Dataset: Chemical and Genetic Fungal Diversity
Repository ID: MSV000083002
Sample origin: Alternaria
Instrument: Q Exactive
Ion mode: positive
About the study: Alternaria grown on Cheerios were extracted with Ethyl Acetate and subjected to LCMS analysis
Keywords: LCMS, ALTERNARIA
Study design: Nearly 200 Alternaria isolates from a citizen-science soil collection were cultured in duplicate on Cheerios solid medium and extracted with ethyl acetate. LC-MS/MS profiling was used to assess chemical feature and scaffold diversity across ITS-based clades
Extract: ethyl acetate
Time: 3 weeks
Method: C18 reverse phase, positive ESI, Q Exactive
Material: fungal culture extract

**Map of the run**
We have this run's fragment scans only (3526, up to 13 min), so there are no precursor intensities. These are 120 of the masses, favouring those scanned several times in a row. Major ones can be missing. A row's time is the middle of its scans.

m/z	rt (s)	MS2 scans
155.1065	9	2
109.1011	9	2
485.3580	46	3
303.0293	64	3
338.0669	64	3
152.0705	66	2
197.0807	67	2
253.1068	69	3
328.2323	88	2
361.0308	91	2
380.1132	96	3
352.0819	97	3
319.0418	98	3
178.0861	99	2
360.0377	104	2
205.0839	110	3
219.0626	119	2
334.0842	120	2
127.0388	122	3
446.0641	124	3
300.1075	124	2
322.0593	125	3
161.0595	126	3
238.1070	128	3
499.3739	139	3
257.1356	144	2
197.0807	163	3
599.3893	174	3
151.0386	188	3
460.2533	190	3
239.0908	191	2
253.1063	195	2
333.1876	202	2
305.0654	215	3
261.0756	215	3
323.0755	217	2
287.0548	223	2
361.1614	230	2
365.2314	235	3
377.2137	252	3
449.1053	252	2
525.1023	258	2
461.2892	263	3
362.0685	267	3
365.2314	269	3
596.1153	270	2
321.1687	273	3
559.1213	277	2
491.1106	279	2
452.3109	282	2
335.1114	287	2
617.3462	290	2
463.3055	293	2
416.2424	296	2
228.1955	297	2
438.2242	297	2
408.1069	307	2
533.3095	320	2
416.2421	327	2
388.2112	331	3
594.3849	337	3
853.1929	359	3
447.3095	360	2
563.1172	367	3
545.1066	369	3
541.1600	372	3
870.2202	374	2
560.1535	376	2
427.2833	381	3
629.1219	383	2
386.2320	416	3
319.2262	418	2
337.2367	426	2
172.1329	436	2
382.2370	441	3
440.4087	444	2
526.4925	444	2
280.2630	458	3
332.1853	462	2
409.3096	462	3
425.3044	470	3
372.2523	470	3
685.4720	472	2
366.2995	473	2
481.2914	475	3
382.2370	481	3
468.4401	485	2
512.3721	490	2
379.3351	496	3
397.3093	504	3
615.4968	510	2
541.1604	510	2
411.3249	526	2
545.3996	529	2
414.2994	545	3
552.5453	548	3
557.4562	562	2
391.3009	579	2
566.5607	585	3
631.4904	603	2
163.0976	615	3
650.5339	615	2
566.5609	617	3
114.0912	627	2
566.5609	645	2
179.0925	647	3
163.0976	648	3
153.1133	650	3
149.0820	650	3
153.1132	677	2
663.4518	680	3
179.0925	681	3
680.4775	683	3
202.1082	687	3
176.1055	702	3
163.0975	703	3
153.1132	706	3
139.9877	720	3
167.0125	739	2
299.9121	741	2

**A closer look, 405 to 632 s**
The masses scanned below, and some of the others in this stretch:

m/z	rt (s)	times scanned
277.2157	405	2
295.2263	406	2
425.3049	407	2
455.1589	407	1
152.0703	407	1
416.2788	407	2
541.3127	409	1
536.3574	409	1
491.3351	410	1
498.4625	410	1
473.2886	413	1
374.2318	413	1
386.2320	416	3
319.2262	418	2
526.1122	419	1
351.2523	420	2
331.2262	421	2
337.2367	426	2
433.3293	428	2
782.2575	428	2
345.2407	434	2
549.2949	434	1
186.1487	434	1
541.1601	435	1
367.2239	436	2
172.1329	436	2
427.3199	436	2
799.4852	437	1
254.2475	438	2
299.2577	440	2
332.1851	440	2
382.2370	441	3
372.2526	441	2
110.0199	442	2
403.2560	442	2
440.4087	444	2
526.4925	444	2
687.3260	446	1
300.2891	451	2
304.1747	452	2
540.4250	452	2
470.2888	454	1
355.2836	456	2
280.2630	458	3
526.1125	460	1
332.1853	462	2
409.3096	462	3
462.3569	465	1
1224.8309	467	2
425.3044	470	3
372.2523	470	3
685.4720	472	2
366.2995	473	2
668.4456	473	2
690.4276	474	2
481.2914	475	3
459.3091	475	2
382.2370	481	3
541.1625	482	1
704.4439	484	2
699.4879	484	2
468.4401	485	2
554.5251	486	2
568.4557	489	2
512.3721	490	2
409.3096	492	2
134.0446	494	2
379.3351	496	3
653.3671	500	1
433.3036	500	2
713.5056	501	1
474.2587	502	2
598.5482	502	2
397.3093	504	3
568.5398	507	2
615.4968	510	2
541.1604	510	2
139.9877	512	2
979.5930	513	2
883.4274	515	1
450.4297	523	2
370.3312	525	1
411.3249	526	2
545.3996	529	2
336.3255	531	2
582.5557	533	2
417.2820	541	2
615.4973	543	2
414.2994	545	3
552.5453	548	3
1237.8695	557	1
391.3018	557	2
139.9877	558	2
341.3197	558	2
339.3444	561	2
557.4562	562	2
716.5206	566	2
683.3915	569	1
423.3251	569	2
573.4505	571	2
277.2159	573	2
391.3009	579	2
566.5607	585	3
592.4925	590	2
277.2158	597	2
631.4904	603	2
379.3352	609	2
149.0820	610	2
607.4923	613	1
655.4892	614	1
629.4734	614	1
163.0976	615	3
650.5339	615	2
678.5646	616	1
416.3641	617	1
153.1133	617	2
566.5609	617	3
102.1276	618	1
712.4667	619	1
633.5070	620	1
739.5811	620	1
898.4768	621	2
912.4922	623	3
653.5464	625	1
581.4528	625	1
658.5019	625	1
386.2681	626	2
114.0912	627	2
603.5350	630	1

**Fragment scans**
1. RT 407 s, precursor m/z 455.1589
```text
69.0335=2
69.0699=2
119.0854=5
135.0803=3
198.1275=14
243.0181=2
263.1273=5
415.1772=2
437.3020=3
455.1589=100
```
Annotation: Ion C24H29ClNaO5+, likely [M+Na]+ of C24H29ClO5; structure open.
Fragment ions:
  69.0335 = C4H5O+
  69.0699 = C5H9+
  119.0854 = C9H11+
  135.0803 = C9H11O+
  243.0181 = C12H9ClNaO2+
  263.1273 = C15H19O4+
  455.1589 = precursor

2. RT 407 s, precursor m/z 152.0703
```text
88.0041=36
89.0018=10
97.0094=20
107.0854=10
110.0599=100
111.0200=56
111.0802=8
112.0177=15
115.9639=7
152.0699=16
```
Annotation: Ion C8H10NO2+, likely [M+H]+ of C8H9NO2; structure open.

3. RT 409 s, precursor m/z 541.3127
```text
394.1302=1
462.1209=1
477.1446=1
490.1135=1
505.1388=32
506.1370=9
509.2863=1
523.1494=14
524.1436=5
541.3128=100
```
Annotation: Ion formula C30H46NaO7+; adduct and structure open. This scan alone may not settle the call.

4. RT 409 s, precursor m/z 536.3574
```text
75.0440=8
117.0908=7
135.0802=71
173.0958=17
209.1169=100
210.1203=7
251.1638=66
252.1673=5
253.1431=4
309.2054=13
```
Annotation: Ion C30H50NO7+, likely [M+NH4]+ of C30H46O7; structure open. Likely class: Benzene and substituted derivatives.
Fragment ions:
  75.0440 = C3H7O2+
  117.0908 = C6H13O2+
  135.0802 = C9H11O+
  173.0958 = C12H13O+
  209.1169 = C12H17O3+
  251.1638 = C15H23O3+
  309.2054 = C18H29O4+

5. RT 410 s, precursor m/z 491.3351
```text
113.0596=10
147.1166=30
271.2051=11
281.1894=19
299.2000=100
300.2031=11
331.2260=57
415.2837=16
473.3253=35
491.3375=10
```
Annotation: Ion formula C29H47O6+; adduct and structure open.
Fragment ions:
  113.0596 = C6H9O2+
  147.1166 = C11H15+
  271.2051 = C19H27O+
  299.2000 = C20H27O2+
  331.2260 = C21H31O3+
  415.2837 = C26H39O4+
  473.3253 = C29H45O5+
  491.3375 = precursor

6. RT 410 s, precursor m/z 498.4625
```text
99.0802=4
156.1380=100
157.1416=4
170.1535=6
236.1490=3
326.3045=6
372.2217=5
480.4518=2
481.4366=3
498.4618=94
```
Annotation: Ion C29H60N3O3+, likely [M+H]+ of C29H59N3O3; structure open.
Fragment ions:
  156.1380 = C9H18NO+
  170.1535 = C10H20NO+
  326.3045 = C20H40NO2+
  498.4618 = precursor

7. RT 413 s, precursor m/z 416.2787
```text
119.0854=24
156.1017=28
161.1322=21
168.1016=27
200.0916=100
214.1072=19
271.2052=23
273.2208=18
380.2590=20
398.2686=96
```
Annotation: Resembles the [M+H]+ spectrum of a known compound (CCC(C)c1c(O)c(C(=O)C2C3C(C)CC(C)CC3C=CC2C2(C)OC2C)c(O)n1C, m/z 430.2952); the precursor differs by -CH2. Ion C25H38NO4+, neutral C25H37NO4. The formula is firmer than the structure.
Fragment ions:
  119.0854 = C9H11+
  156.1017 = C8H14NO2+
  161.1322 = C12H17+
  168.1016 = C9H14NO2+
  200.0916 = C9H14NO4+
  214.1072 = C10H16NO4+
  380.2590 = C25H34NO2+
  398.2686 = C25H36NO3+

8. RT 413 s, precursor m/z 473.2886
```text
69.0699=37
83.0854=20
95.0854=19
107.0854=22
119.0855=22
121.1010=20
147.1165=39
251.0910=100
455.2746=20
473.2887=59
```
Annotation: Ion formula C28H41O6+; adduct and structure open.
Fragment ions:
  69.0699 = C5H9+
  83.0854 = C6H11+
  95.0854 = C7H11+
  107.0854 = C8H11+
  119.0855 = C9H11+
  121.1010 = C9H13+
  147.1165 = C11H15+
  251.0910 = C13H15O5+
  473.2887 = precursor

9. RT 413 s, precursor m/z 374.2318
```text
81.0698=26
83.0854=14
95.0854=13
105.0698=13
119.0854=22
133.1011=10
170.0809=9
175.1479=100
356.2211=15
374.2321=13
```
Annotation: Level 3: C22H31NO4 | [M+H]+ | Equisetin or isomer | CC=CC1C=CC2CC(C)CCC2C1(C)C(O)=C1C(=O)C(CO)N(C)C1=O. (Pyrrolidines).
Fragment ions:
  81.0698 = C6H9+
  83.0854 = C6H11+
  95.0854 = C7H11+
  105.0698 = C8H9+
  119.0854 = C9H11+
  133.1011 = C10H13+
  170.0809 = C8H12NO3+
  175.1479 = C13H19+
  356.2211 = C22H30NO3+
  374.2321 = precursor

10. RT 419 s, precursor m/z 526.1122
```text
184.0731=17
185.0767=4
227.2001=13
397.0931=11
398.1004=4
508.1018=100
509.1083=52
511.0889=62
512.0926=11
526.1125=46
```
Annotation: Ion C29H20NO9+, likely [M+H]+ of C29H19NO9; structure open.
Fragment ions:
  397.0931 = C24H15NO5+•
  508.1018 = C29H18NO8+
  509.1083 = C29H19NO8+•
  511.0889 = C28H17NO9+•
  526.1125 = precursor

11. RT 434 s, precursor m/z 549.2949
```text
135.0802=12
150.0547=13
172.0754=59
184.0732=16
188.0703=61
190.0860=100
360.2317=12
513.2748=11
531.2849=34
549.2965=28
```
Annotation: Precursor ion composition C32H41N2O6+; no structure assigned.
Fragment ions:
  135.0802 = C9H11O+
  150.0547 = C8H8NO2+
  172.0754 = C11H10NO+
  188.0703 = C11H10NO2+
  190.0860 = C11H12NO2+
  360.2317 = C25H30NO+
  513.2748 = C32H37N2O4+
  531.2849 = C32H39N2O5+
  549.2965 = precursor

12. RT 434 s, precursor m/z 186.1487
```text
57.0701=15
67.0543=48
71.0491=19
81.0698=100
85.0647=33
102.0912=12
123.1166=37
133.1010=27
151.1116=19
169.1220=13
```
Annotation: Ion formula C10H20NO2+; adduct and structure open.
Fragment ions:
  57.0701 = C4H9+
  67.0543 = C5H7+
  71.0491 = C4H7O+
  81.0698 = C6H9+
  85.0647 = C5H9O+
  102.0912 = C5H12NO+
  123.1166 = C9H15+
  133.1010 = C10H13+
  151.1116 = C10H15O+
  169.1220 = C10H17O2+

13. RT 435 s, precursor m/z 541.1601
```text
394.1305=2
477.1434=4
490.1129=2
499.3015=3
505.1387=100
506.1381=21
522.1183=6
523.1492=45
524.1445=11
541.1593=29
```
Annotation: Ion formula probably C30H25N2O8+.
Fragment ions:
  477.1434 = C29H21N2O5+
  505.1387 = C30H21N2O6+
  523.1492 = C30H23N2O7+
  541.1593 = precursor

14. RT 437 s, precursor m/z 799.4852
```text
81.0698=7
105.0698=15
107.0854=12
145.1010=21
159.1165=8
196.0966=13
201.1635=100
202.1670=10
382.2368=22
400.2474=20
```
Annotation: Ion formula probably C48H67N2O8+.
Fragment ions:
  81.0698 = C6H9+
  105.0698 = C8H9+
  107.0854 = C8H11+
  145.1010 = C11H13+
  159.1165 = C12H15+
  196.0966 = C10H14NO3+
  201.1635 = C15H21+
  382.2368 = C24H32NO3+
  400.2474 = C24H34NO4+

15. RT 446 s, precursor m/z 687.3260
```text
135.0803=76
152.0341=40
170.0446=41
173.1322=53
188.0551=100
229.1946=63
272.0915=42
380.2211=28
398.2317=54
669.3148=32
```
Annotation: Losses from the precursor: H2O to 669.3148. Ranked ion formulas (unconfirmed): C39H47N2O9+, score 0.54. The first would be C39H46N2O9 as [M+H]+. Under C39H47N2O9+: assigned product ions: 669.3148 C39H45N2O8+, 398.2317 C24H32NO4+, 380.2211 C24H30NO3+, 272.0915 C15H14NO4+, 229.1946 C17H25+, 188.0551 C7H10NO5+, 173.1322 C13H17+, 170.0446 C7H8NO4+, 152.0341 C7H6NO3+, 135.0803 C9H11O+.

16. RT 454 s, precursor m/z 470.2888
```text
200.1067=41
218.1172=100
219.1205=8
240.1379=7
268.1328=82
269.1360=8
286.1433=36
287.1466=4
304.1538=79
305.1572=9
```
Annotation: Ion formula probably C28H40NO5+.
Fragment ions:
  200.1067 = C13H14NO+
  218.1172 = C13H16NO2+
  240.1379 = C16H18NO+
  268.1328 = C17H18NO2+
  286.1433 = C17H20NO3+
  304.1538 = C17H22NO4+

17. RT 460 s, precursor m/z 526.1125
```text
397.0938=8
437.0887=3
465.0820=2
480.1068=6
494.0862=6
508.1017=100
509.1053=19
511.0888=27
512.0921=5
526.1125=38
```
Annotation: Ion formula C29H20NO9+; adduct and structure open.
Fragment ions:
  480.1068 = C28H18NO7+
  494.0862 = C28H16NO8+
  508.1017 = C29H18NO8+
  511.0888 = C28H17NO9+•
  526.1125 = precursor

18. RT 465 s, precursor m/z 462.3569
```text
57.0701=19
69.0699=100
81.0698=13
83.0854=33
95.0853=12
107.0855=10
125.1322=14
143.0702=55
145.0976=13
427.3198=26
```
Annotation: Ion formula C28H48NO4+; adduct and structure open.
Fragment ions:
  57.0701 = C4H9+
  69.0699 = C5H9+
  81.0698 = C6H9+
  83.0854 = C6H11+
  95.0853 = C7H11+
  107.0855 = C8H11+
  125.1322 = C9H17+
  143.0702 = C7H11O3+
  427.3198 = C28H43O3+

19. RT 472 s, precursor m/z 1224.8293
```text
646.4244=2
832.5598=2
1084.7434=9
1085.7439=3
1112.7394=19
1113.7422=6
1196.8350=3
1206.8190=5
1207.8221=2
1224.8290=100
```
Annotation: Ion C62H111N11NaO12+, likely [M+Na]+ of C62H111N11O12; structure open.
Fragment ions:
  1084.7434 = C54H99N11NaO10+
  1196.8350 = C61H111N11NaO11+
  1206.8190 = C62H109N11NaO11+
  1224.8290 = precursor

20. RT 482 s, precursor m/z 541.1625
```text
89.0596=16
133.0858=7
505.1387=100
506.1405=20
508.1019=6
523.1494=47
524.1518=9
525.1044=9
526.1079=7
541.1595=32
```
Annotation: By mass alone: 133.0858 C6H13O3+, 89.0596 C4H9O2+.

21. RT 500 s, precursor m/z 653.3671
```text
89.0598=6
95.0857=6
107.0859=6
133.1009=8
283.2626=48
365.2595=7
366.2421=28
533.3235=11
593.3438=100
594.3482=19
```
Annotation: Ion C36H54NaO9+, likely [M+Na]+ of C36H54O9; structure open.
Fragment ions:
  95.0857 = C7H11+
  107.0859 = C8H11+
  133.1009 = C10H13+
  283.2626 = C18H35O2+
  533.3235 = C32H46NaO5+
  593.3438 = C34H50NaO7+

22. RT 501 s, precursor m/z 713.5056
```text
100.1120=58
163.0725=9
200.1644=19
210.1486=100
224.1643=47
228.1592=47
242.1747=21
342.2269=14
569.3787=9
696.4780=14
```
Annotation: Ion C37H69N4O9+, likely [M+NH4]+ of C37H65N3O9; structure open. Likely class: Peptidomimetics.
Fragment ions:
  100.1120 = C6H14N+
  200.1644 = C11H22NO2+
  210.1486 = C12H20NO2+
  224.1643 = C13H22NO2+
  228.1592 = C12H22NO3+
  242.1747 = C13H24NO3+
  342.2269 = C18H32NO5+
  569.3787 = C30H53N2O8+
  696.4780 = C37H66N3O9+
Ranked candidates for C37H65N3O9 [M+NH4]+:
  CCC(C)C1C(=O)OC(C(C)C)C(=O)N(C)C(C(C)CC)C(=O)OC(C(C)C)C(=O)N(C)C(C(C)CC)C(=O)OC(CC(C)C)C(=O)N1C (in silico): 0.06
  CCC(C)C1OC(=O)C(C(C)C)N(C)C(=O)C(C(C)CC)OC(=O)C(C(C)C)N(C)C(=O)C(C(C)CC)OC(=O)C(CC(C)C)N(C)C1=O: 0.05
  CCC(C)C1OC(=O)C(C(C)CC)N(C)C(=O)C(C(C)C)OC(=O)C(C(C)CC)N(C)C(=O)C(C(C)C)OC(=O)C(C(C)CC)N(C)C1=O (in silico): 0.03
  not listed: 0.86

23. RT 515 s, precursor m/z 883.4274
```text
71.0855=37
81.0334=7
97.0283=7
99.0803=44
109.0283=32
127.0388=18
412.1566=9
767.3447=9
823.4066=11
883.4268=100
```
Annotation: Ion C42H68NaO18+, likely [M+Na]+ of C42H68O18; structure open.
Fragment ions:
  71.0855 = C5H11+
  81.0334 = C5H5O+
  97.0283 = C5H5O2+
  99.0803 = C6H11O+
  109.0283 = C6H5O2+
  127.0388 = C6H7O3+
  767.3447 = C36H56NaO16+
  823.4066 = C40H64NaO16+
  883.4268 = precursor

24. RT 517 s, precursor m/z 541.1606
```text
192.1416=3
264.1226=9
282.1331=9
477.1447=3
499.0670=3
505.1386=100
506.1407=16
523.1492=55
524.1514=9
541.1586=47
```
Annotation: Ion formula probably C30H25N2O8+.
Fragment ions:
  505.1386 = C30H21N2O6+
  523.1492 = C30H23N2O7+
  541.1586 = precursor

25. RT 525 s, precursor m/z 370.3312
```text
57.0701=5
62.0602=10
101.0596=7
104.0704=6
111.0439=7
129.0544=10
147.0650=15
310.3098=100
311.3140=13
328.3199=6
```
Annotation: Ion C22H44NO3+, likely [M+H]+ of C22H43NO3; structure open.
Fragment ions:
  57.0701 = C4H9+
  62.0602 = C2H8NO+
  101.0596 = C5H9O2+
  104.0704 = C4H10NO2+
  111.0439 = C6H7O2+
  129.0544 = C6H9O3+
  310.3098 = C20H40NO+
  328.3199 = C20H42NO2+
Ranked candidates for C22H43NO3 [M+H]+:
  2-(octadecanoylamino)ethyl acetate, CCCCCCCCCCCCCCCCCC(=O)NCCOC(C)=O: 0.21
  not listed: 0.79

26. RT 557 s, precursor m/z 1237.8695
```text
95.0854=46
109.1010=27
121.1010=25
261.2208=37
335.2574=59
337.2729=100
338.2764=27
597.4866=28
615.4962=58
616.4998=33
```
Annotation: By mass alone: 121.1010 C9H13+, 109.1010 C8H13+, 95.0854 C7H11+.

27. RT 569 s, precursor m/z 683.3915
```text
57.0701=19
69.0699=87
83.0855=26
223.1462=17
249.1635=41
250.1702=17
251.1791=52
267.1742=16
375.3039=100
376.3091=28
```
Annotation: By mass alone: 83.0855 C6H11+, 69.0699 C5H9+, 57.0701 C4H9+.

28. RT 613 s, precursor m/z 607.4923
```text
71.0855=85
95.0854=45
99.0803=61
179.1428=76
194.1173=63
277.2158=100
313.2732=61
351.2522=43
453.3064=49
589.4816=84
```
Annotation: Ion formula probably C37H67O6+.
Fragment ions:
  71.0855 = C5H11+
  95.0854 = C7H11+
  99.0803 = C6H11O+
  179.1428 = C12H19O+
  277.2158 = C18H29O2+
  313.2732 = C19H37O3+
  351.2522 = C21H35O4+
  589.4816 = C37H65O5+

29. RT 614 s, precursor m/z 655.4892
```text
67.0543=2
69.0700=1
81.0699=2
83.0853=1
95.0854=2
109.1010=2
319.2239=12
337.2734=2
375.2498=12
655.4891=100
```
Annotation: Ion formula probably C39H68NaO6+.
Fragment ions:
  67.0543 = C5H7+
  69.0700 = C5H9+
  81.0699 = C6H9+
  83.0853 = C6H11+
  95.0854 = C7H11+
  109.1010 = C8H13+
  319.2239 = C18H32NaO3+
  337.2734 = C21H37O3+
  375.2498 = C21H36NaO4+
  655.4891 = precursor

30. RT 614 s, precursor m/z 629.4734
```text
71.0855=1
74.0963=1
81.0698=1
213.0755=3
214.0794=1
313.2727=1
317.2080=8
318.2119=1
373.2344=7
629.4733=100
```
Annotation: Ion formula probably C37H66NaO6+.
Fragment ions:
  71.0855 = C5H11+
  81.0698 = C6H9+
  213.0755 = C10H13O5+
  313.2727 = C19H37O3+
  317.2080 = C18H30NaO3+
  373.2344 = C21H34NaO4+
  629.4733 = precursor

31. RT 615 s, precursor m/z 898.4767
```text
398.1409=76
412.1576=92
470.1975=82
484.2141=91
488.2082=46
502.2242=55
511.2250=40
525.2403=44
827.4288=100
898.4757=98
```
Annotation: Unassigned.

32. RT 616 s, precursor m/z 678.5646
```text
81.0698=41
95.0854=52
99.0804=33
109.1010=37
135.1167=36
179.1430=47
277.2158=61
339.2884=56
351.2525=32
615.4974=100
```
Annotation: Ion formula probably C41H76NO6+.
Fragment ions:
  81.0698 = C6H9+
  95.0854 = C7H11+
  99.0804 = C6H11O+
  109.1010 = C8H13+
  135.1167 = C10H15+
  179.1430 = C12H19O+
  277.2158 = C18H29O2+
  339.2884 = C21H39O3+
  351.2525 = C21H35O4+
  615.4974 = C39H67O5+

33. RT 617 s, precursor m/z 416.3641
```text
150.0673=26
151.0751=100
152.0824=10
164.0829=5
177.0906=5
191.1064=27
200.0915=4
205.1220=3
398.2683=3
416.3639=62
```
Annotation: Ranked ion formulas (unconfirmed): C24H51NO2P+, score 0.08.

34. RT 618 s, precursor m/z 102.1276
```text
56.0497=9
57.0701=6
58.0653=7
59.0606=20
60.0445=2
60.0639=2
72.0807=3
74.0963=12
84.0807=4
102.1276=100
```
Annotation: Ion formula C6H16N+; adduct and structure open.

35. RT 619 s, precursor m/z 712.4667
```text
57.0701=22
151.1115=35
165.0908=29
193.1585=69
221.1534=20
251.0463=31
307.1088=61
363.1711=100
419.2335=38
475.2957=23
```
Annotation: By mass alone: 151.1115 C10H15O+, 57.0701 C4H9+.

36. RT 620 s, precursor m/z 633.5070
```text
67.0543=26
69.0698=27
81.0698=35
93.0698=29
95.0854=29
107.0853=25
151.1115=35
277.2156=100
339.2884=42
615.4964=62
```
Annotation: Ion formula probably C39H69O6+.
Fragment ions:
  67.0543 = C5H7+
  69.0698 = C5H9+
  81.0698 = C6H9+
  93.0698 = C7H9+
  95.0854 = C7H11+
  107.0853 = C8H11+
  151.1115 = C10H15O+
  277.2156 = C18H29O2+
  339.2884 = C21H39O3+
  615.4964 = C39H67O5+

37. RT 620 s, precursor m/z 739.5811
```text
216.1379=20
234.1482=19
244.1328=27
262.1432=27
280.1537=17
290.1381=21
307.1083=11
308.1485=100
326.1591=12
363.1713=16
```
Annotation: Ranked ion formulas (unconfirmed): C42H79N2O8+, score 0.51. Under C42H79N2O8+: assigned ions: 326.1591 C16H24NO6+, 308.1485 C16H22NO5+, 290.1381 C16H20NO4+, 280.1537 C15H22NO4+, 262.1432 C15H20NO3+, 244.1328 C15H18NO2+, 234.1482 C14H20NO2+, 216.1379 C14H18NO+.

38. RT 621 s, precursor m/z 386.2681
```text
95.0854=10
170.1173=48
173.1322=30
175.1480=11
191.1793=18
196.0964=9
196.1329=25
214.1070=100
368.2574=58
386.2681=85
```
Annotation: Ion C24H36NO3+, likely [M+H]+ of C24H35NO3; structure open.
Fragment ions:
  95.0854 = C7H11+
  170.1173 = C9H16NO2+
  173.1322 = C13H17+
  175.1480 = C13H19+
  191.1793 = C14H23+
  196.0964 = C10H14NO3+
  196.1329 = C11H18NO2+
  368.2574 = C24H34NO2+
  386.2681 = precursor

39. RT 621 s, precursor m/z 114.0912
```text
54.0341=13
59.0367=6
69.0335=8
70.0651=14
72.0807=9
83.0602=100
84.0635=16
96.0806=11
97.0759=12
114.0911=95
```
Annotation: Ion formula C6H12NO+; adduct and structure open.

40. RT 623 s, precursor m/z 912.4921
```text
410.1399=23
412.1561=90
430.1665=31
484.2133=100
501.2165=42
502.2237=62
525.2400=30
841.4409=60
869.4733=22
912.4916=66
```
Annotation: Unassigned.

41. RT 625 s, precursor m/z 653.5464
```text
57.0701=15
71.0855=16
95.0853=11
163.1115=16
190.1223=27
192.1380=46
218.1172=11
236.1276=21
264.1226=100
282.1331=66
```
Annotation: By mass alone: 163.1115 C11H15O+, 95.0853 C7H11+, 71.0855 C5H11+, 57.0701 C4H9+. Ranked ion formulas (unconfirmed): C38H73N2O6+, score 0.20.

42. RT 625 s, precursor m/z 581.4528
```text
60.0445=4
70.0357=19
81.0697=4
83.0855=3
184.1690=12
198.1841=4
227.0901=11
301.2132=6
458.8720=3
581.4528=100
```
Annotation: Ion formula probably C36H62NaO4+. This scan alone may not settle the call.

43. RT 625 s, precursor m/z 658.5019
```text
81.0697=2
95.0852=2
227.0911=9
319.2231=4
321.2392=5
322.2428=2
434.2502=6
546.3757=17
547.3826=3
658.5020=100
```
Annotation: Ion formula C40H68NO6+; adduct and structure open. This ion alone may not settle the call.

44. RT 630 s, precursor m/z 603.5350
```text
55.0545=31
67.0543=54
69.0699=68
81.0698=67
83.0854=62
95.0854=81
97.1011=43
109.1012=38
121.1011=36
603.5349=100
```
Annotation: Ion C39H71O4+, likely [M+H-H2O]+ of C39H72O5; structure open.
Fragment ions:
  55.0545 = C4H7+
  67.0543 = C5H7+
  69.0699 = C5H9+
  81.0698 = C6H9+
  83.0854 = C6H11+
  95.0854 = C7H11+
  97.1011 = C7H13+
  109.1012 = C8H13+
  121.1011 = C9H13+
  603.5349 = precursor

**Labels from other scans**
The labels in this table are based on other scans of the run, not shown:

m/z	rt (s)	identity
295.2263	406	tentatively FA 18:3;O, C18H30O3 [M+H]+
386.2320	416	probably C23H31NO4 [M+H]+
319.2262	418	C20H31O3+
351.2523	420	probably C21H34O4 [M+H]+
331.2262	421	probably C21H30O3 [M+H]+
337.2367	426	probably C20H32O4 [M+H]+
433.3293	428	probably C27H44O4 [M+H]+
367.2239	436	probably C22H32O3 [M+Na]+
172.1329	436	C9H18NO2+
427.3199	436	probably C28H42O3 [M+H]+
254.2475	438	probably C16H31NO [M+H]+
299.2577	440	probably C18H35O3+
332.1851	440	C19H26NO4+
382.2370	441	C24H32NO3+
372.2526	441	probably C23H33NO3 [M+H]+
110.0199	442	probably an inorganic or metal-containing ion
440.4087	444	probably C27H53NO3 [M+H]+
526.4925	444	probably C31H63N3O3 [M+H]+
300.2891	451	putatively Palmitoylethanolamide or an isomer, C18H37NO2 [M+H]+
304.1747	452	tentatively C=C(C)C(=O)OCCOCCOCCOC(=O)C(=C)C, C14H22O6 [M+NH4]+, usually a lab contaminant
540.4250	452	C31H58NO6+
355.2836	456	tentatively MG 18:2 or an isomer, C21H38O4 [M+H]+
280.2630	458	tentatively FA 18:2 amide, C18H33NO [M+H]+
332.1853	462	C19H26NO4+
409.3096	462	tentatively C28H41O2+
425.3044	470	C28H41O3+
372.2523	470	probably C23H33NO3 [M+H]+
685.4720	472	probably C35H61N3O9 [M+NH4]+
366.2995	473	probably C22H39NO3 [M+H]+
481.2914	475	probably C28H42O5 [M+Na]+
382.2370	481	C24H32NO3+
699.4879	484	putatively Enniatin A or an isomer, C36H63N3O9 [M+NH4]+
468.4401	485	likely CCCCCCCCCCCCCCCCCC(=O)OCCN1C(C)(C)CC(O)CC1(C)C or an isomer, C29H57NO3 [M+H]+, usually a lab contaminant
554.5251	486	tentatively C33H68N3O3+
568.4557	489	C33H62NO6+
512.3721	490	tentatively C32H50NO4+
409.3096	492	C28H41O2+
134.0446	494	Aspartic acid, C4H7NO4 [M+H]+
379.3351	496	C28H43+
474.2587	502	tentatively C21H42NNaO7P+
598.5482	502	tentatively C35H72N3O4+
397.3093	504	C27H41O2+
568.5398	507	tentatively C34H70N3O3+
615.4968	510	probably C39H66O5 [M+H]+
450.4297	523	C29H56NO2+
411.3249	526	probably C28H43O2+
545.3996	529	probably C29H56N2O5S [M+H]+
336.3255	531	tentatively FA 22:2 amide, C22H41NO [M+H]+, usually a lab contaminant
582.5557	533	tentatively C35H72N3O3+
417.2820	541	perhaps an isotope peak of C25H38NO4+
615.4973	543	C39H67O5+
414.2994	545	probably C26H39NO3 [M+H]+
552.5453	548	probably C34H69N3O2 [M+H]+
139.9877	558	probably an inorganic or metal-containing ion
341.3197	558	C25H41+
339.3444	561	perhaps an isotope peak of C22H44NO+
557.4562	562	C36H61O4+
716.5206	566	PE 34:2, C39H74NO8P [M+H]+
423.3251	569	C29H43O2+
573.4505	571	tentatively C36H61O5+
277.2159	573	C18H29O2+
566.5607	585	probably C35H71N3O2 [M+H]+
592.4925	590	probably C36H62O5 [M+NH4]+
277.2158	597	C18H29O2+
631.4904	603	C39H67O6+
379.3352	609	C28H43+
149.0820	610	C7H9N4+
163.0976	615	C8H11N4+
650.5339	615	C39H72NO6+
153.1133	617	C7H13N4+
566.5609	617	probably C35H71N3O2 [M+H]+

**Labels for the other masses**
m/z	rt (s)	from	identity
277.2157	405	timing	probably [M+H-H2O]+ of the molecule that gives 295.2263 (tentatively FA 18:3;O)
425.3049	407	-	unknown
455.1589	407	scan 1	probably C24H29ClO5 [M+Na]+
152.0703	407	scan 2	probably C8H9NO2 [M+H]+
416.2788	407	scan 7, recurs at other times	probably C25H37NO4 [M+H]+ (perhaps background, or a peak's tail)
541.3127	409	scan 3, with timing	probably [M+Na]+ of the molecule that gives 536.3574 (C30H46O7)
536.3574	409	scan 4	probably C30H46O7 [M+NH4]+
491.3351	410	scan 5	C29H47O6+
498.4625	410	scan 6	probably C29H59N3O3 [M+H]+
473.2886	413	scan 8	C28H41O6+
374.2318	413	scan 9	tentatively Equisetin or an isomer, C22H31NO4 [M+H]+
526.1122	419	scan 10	probably C29H19NO9 [M+H]+
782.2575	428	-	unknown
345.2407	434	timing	probably [M+H]+ of the molecule that gives 367.2239 (C22H32O3)
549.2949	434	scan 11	C32H41N2O6+
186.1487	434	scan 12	C10H20NO2+
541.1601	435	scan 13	tentatively C30H25N2O8+
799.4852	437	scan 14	tentatively C48H67N2O8+
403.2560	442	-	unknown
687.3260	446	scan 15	unknown
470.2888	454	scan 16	tentatively C28H40NO5+
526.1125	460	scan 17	C29H20NO9+
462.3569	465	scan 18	C28H48NO4+
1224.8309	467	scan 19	probably C62H111N11O12 [M+Na]+
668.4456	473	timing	probably [M+H]+ of the molecule that gives 685.4720 (C35H61N3O9)
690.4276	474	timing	probably [M+Na]+ of the molecule that gives 685.4720 (C35H61N3O9)
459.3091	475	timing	probably [M+H]+ of the molecule that gives 481.2914 (C28H42O5)
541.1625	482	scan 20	unknown
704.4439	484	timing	probably [M+Na]+ of the molecule that gives 699.4879 (putatively Enniatin A or an isomer)
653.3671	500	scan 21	probably C36H54O9 [M+Na]+
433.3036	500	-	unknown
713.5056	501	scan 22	probably C37H65N3O9 [M+NH4]+
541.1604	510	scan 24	tentatively C30H25N2O8+
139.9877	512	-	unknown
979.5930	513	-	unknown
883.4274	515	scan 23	probably C42H68O18 [M+Na]+
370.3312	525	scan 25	probably C22H43NO3 [M+H]+
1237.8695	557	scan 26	unknown
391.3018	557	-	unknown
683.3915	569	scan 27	unknown
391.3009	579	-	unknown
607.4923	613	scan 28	tentatively C37H67O6+
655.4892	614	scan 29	tentatively C39H68NaO6+
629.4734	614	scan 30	tentatively C37H66NaO6+
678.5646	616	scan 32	tentatively C41H76NO6+
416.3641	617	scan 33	unknown
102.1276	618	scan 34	probably C6H16N+
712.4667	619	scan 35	unknown
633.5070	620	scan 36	tentatively C39H69O6+
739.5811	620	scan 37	unknown
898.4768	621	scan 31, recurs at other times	unknown (perhaps background, or a peak's tail)
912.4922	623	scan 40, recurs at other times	unknown (perhaps background, or a peak's tail)
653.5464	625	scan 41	unknown
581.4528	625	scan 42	tentatively C36H62NaO4+
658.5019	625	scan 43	probably C40H68NO6+
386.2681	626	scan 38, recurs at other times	probably C24H35NO3 [M+H]+ (perhaps background, or a peak's tail)
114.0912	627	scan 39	probably C6H12NO+
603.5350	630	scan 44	probably C39H72O5 [M+H-H2O]+

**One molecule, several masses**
- At 406 s, 2 masses probably come from one molecule, tentatively FA 18:3;O (C18H30O3): 295.2263 [M+H]+ and 277.2157 [M+H-H2O]+.
- At 409 s, 2 masses probably come from one molecule, C30H46O7: 536.3574 [M+NH4]+ and 541.3127 [M+Na]+.
- At 436 s, 2 masses probably come from one molecule, C22H32O3: 367.2239 [M+Na]+ and 345.2407 [M+H]+.
- At 472 s, 3 masses probably come from one molecule, C35H61N3O9: 685.4720 [M+NH4]+, 668.4456 [M+H]+ and 690.4276 [M+Na]+.
- At 475 s, 2 masses probably come from one molecule, C28H42O5: 481.2914 [M+Na]+ and 459.3091 [M+H]+.
- At 484 s, 2 masses probably come from one molecule, putatively Enniatin A or an isomer (C36H63N3O9): 699.4879 [M+NH4]+ and 704.4439 [M+Na]+.